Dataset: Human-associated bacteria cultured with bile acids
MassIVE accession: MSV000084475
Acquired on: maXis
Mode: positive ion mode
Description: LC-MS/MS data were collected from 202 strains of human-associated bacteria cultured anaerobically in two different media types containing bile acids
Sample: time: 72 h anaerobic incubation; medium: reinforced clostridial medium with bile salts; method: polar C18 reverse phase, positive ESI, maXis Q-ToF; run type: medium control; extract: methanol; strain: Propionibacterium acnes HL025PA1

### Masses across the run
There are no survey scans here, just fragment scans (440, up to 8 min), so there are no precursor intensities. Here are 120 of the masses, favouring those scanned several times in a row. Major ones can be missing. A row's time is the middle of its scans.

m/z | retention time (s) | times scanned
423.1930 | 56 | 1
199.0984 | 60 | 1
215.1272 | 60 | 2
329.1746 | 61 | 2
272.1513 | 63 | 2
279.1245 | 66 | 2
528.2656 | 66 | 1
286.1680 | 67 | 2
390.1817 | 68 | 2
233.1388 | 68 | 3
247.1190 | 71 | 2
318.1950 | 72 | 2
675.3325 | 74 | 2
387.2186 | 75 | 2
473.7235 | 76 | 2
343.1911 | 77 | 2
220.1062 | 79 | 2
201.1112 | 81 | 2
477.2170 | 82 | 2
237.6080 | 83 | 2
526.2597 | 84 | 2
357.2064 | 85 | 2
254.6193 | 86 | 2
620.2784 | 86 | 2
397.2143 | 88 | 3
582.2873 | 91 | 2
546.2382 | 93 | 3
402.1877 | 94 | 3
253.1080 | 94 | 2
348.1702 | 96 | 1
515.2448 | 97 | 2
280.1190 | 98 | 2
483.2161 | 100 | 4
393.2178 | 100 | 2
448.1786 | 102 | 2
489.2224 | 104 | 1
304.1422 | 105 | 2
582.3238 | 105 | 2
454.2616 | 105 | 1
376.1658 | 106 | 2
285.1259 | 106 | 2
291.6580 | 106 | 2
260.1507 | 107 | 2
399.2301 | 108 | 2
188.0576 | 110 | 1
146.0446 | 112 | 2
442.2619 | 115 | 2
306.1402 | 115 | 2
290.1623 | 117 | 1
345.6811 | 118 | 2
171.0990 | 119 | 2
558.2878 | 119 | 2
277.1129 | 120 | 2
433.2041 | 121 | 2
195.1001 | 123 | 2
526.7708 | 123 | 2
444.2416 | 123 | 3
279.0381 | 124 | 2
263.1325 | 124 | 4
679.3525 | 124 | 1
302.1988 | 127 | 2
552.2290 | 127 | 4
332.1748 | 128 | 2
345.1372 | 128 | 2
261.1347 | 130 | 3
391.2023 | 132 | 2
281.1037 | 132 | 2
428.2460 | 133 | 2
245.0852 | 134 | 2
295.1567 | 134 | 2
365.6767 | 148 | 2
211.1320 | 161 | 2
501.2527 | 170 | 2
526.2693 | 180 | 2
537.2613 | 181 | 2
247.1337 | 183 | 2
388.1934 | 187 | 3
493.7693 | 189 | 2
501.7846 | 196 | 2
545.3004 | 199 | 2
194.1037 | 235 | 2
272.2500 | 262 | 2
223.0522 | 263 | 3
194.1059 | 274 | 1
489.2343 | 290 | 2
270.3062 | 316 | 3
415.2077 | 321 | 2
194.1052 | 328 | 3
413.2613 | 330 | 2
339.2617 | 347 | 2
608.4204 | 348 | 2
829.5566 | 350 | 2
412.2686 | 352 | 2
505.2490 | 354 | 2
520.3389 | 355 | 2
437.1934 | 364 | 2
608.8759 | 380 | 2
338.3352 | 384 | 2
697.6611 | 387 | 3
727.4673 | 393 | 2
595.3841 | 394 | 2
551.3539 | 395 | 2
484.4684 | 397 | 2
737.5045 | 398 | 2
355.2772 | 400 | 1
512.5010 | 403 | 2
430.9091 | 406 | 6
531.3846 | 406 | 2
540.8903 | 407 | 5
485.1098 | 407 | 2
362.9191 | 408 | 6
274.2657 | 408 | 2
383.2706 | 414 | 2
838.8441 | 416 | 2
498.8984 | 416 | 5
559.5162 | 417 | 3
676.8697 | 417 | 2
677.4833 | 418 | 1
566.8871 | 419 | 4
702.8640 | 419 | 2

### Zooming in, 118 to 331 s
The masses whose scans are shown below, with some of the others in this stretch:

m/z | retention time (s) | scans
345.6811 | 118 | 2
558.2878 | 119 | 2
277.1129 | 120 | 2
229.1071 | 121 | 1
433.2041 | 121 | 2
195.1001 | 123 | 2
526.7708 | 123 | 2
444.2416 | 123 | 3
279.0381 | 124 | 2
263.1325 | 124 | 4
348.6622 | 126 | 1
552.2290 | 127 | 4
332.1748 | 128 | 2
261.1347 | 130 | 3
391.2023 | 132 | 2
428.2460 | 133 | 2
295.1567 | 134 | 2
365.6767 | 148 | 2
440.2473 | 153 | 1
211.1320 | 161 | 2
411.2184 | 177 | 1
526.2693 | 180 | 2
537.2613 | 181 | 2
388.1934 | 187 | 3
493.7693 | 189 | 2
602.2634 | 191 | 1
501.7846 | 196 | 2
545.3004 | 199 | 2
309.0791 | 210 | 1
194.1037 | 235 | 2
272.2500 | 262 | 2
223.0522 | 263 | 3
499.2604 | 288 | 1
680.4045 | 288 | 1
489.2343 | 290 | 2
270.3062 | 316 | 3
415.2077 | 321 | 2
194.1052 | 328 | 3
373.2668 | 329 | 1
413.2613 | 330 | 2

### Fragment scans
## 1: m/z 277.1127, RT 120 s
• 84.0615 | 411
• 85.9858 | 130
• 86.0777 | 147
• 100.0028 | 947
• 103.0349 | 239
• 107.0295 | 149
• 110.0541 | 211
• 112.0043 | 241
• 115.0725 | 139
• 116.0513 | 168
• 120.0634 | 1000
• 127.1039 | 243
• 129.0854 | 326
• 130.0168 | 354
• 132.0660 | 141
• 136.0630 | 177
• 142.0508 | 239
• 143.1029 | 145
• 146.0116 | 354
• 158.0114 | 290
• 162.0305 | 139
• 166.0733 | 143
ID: Low-mass fragments fit 100.0028 C3H2NO3+. No formula scored well. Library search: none.

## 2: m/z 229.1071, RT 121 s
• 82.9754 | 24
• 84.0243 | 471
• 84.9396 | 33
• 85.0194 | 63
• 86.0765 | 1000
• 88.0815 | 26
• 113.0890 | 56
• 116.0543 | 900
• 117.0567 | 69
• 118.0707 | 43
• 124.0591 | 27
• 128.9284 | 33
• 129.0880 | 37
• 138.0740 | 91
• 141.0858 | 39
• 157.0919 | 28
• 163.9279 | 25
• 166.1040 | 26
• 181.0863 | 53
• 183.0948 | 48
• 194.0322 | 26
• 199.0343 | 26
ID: Best ion formula, uncertain: C11H17O5+. Possibly formed in the source. Much of the strong signal is not assigned to this ion.

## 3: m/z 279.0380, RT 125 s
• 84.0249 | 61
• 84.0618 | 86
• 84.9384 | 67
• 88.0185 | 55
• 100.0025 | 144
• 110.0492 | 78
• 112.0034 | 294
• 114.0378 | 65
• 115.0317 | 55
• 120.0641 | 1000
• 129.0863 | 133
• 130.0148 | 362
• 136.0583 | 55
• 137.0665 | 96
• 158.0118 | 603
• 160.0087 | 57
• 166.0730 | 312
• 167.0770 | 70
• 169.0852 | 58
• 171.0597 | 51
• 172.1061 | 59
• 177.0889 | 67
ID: Low-mass fragments fit 112.0034 C4H2NO3+, 100.0025 C3H2NO3+. No formula scored well. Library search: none.

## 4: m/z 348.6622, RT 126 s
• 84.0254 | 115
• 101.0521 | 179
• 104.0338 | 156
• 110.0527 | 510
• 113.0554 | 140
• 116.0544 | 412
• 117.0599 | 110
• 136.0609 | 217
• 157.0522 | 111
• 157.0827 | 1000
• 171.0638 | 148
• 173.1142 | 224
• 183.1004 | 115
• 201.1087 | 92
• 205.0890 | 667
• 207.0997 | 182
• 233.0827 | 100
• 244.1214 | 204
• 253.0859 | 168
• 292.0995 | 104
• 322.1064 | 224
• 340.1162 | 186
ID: Low-mass fragments fit 104.0338 C3H6NO3+. No formula scored well. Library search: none.

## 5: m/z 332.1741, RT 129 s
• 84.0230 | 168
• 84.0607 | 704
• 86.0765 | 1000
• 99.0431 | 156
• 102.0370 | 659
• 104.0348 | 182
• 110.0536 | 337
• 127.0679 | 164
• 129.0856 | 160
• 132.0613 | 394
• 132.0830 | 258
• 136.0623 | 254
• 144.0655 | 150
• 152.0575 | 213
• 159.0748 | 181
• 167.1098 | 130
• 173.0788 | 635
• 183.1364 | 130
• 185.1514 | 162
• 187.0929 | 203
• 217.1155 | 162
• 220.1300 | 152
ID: Low-mass fragments fit 144.0655 C6H10NO3+, 104.0348 C3H6NO3+. No formula scored well. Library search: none.

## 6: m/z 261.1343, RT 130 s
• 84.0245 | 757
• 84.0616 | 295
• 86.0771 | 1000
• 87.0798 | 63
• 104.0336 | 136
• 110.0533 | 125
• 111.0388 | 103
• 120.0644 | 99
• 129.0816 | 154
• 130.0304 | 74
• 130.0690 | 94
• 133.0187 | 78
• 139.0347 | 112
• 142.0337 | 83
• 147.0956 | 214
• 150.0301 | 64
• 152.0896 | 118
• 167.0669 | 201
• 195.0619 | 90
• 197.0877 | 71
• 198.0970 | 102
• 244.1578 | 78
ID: No formula scored well. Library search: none.

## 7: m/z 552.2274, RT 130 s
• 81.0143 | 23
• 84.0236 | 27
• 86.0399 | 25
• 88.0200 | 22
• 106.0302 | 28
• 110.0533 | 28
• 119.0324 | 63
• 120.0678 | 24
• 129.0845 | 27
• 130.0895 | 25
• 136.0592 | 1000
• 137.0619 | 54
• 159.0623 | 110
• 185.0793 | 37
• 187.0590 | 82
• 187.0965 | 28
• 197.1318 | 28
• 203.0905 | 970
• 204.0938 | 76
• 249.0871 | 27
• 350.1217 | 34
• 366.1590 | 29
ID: Best ion formula, uncertain: C24H34N5O10+. A better scan would help confirm this.
Peaks:
  203.0905 C9H15O5+

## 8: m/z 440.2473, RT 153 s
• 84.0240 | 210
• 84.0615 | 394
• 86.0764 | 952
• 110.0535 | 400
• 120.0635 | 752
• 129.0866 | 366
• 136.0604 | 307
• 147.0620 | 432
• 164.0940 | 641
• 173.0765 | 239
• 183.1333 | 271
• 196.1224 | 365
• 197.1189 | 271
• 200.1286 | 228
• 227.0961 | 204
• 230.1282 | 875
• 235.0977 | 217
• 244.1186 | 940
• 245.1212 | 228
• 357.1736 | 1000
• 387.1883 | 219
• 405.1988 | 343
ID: No formula scored well. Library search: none.

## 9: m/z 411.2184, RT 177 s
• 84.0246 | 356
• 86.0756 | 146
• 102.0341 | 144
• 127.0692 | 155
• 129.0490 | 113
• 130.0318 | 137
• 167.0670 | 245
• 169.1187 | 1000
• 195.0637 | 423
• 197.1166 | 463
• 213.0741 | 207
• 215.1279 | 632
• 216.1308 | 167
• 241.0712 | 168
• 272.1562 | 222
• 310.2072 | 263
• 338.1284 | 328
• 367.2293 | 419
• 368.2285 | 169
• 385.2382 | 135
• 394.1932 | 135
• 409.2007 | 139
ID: C23H28FN4O2+; most likely C23H27FN4O2 as [M+H]+. No structure assigned. A better scan would help confirm this.
Peaks:
  84.0246 C4H3FN+
  197.1166 C9H15N3O2+•
  215.1279 C12H15N4+ (C11H13FO2 lost)
  241.0712 C12H9N4O2+ (C11H19F lost)
  272.1562 C16H19FN3+ (C7H9NO2 lost)
  338.1284 C19H17FN3O2+ (C4H11N lost)
  367.2293 C22H28FN4+ (CO2 lost)
  394.1932 C23H25FN3O2+ (NH3 lost)
Possible structures for C23H27FN4O2 [M+H]+ (probability):
  Famitinib, CCN(CC)CCN1CCc2[nH]c(C=C3C(=O)Nc4ccc(F)cc43)c(C)c2C1=O, p=0.37
  something else, p=0.63

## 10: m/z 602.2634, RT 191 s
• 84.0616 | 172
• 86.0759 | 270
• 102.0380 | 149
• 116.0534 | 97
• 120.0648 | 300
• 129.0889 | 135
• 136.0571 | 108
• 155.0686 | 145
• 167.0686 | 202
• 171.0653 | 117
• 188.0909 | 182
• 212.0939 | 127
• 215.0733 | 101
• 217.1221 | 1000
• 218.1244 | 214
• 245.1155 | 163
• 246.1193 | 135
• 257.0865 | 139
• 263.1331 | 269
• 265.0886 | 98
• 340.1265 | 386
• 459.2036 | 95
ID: C29H40N5O7S+; most likely C29H39N5O7S as [M+H]+. No structure assigned. A better scan would help confirm this.
Peaks:
  102.0380 C4H8NS+
  116.0534 C5H10NS+
  120.0648 C4H10NO3+
  155.0686 C6H9N3O2+•
  167.0686 C7H9N3O2+•
  171.0653 C8H11O4+
  188.0909 C8H14NO4+
  215.0733 C10H15O3S+
  217.1221 C14H17O2+
  245.1155 C13H15N3O2+•
  246.1193 C8H16N5O4+
  263.1331 C13H19N4S+
  265.0886 C14H17O3S+
Possible structures for C29H39N5O7S [M+H]+ (probability):
  CSCCC(NC(=O)C1CCC(=O)N1)C(=O)N1CCCC1C(=O)NC(Cc1ccccc1)C(=O)N1CCCC1C(=O)O (in silico), p=0.18
  something else, p=0.82

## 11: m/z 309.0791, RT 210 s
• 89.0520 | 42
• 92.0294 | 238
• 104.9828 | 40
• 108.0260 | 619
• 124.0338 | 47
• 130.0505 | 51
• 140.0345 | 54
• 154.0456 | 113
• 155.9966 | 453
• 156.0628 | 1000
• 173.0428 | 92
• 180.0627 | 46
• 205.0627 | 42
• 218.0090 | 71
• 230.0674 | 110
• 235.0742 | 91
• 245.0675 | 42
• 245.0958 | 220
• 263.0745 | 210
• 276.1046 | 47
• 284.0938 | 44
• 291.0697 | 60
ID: Mass differences fit CH2O2 to 263.0745. Low-mass fragments fit 140.0345 C6H6NO3+. No formula scored well. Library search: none.

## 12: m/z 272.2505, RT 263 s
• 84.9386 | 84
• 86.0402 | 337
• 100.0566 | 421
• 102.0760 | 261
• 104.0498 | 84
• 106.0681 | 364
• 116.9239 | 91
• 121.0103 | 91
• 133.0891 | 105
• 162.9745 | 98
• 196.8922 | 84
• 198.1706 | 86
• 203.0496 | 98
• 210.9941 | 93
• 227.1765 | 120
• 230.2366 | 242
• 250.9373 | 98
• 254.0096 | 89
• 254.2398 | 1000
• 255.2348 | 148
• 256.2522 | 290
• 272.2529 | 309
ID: Mass differences fit H2O to 254.2398. No formula scored well. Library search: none.

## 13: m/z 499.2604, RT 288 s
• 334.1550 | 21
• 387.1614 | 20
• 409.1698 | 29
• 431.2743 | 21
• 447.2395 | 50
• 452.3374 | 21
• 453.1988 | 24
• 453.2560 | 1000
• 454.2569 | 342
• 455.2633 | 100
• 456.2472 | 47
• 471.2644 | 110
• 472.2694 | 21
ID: Mass differences fit CO to 471.2644, CH2O2 to 453.2560. Candidate ion formulas, none certain: C28H36FN2O5+, score 0.20. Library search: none.

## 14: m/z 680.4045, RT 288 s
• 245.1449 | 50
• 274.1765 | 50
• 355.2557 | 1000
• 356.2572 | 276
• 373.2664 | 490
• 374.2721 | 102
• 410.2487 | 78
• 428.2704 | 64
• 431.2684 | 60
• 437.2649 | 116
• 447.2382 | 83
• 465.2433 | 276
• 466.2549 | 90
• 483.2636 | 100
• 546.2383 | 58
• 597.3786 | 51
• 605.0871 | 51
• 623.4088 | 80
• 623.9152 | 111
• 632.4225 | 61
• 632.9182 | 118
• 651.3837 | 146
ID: Best ion formula, uncertain: C36H58NO11+. A better scan would help confirm this. Much of the strong signal is not assigned to this ion.

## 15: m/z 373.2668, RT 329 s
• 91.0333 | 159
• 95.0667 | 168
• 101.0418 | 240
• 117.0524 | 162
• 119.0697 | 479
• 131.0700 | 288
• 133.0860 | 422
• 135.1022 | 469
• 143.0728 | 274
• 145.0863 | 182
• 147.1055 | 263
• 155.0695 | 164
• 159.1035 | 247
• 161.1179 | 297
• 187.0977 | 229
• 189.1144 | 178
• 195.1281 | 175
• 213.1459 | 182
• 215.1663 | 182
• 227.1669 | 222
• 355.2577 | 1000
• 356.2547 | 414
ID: Low-mass fragments fit 161.1179 C8H17O3+, 145.0863 C7H13O3+, 135.1022 C6H15O3+, 119.0697 C5H11O3+. No formula scored well. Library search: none.

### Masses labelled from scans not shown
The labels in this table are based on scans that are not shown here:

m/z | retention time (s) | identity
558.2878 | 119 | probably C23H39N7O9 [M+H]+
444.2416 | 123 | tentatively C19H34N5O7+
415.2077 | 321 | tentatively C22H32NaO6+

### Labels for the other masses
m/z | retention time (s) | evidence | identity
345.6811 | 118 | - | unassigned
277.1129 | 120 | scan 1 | unassigned
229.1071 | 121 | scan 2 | tentatively C11H17O5+ (the spectrum may be mixed)
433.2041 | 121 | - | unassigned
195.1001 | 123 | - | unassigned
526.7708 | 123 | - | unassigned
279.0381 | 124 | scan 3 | unassigned
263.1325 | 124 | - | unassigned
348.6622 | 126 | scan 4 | unassigned
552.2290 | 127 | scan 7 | tentatively C24H34N5O10+
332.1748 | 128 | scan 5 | unassigned
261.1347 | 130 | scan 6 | unassigned
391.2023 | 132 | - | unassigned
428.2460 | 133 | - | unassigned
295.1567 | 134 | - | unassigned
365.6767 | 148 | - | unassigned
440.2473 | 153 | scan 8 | unassigned
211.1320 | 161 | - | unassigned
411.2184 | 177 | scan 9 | probably C23H27FN4O2 [M+H]+
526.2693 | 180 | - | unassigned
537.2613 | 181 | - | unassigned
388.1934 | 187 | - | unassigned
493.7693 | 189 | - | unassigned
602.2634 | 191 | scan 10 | probably C29H39N5O7S [M+H]+
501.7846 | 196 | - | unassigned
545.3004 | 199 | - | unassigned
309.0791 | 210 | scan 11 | unassigned
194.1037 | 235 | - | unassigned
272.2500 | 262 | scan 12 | unassigned
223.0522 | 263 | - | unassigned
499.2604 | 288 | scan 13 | unassigned
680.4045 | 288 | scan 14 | tentatively C36H58NO11+ (the spectrum may be mixed)
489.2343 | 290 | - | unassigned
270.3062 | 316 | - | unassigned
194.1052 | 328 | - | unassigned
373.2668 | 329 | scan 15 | unassigned
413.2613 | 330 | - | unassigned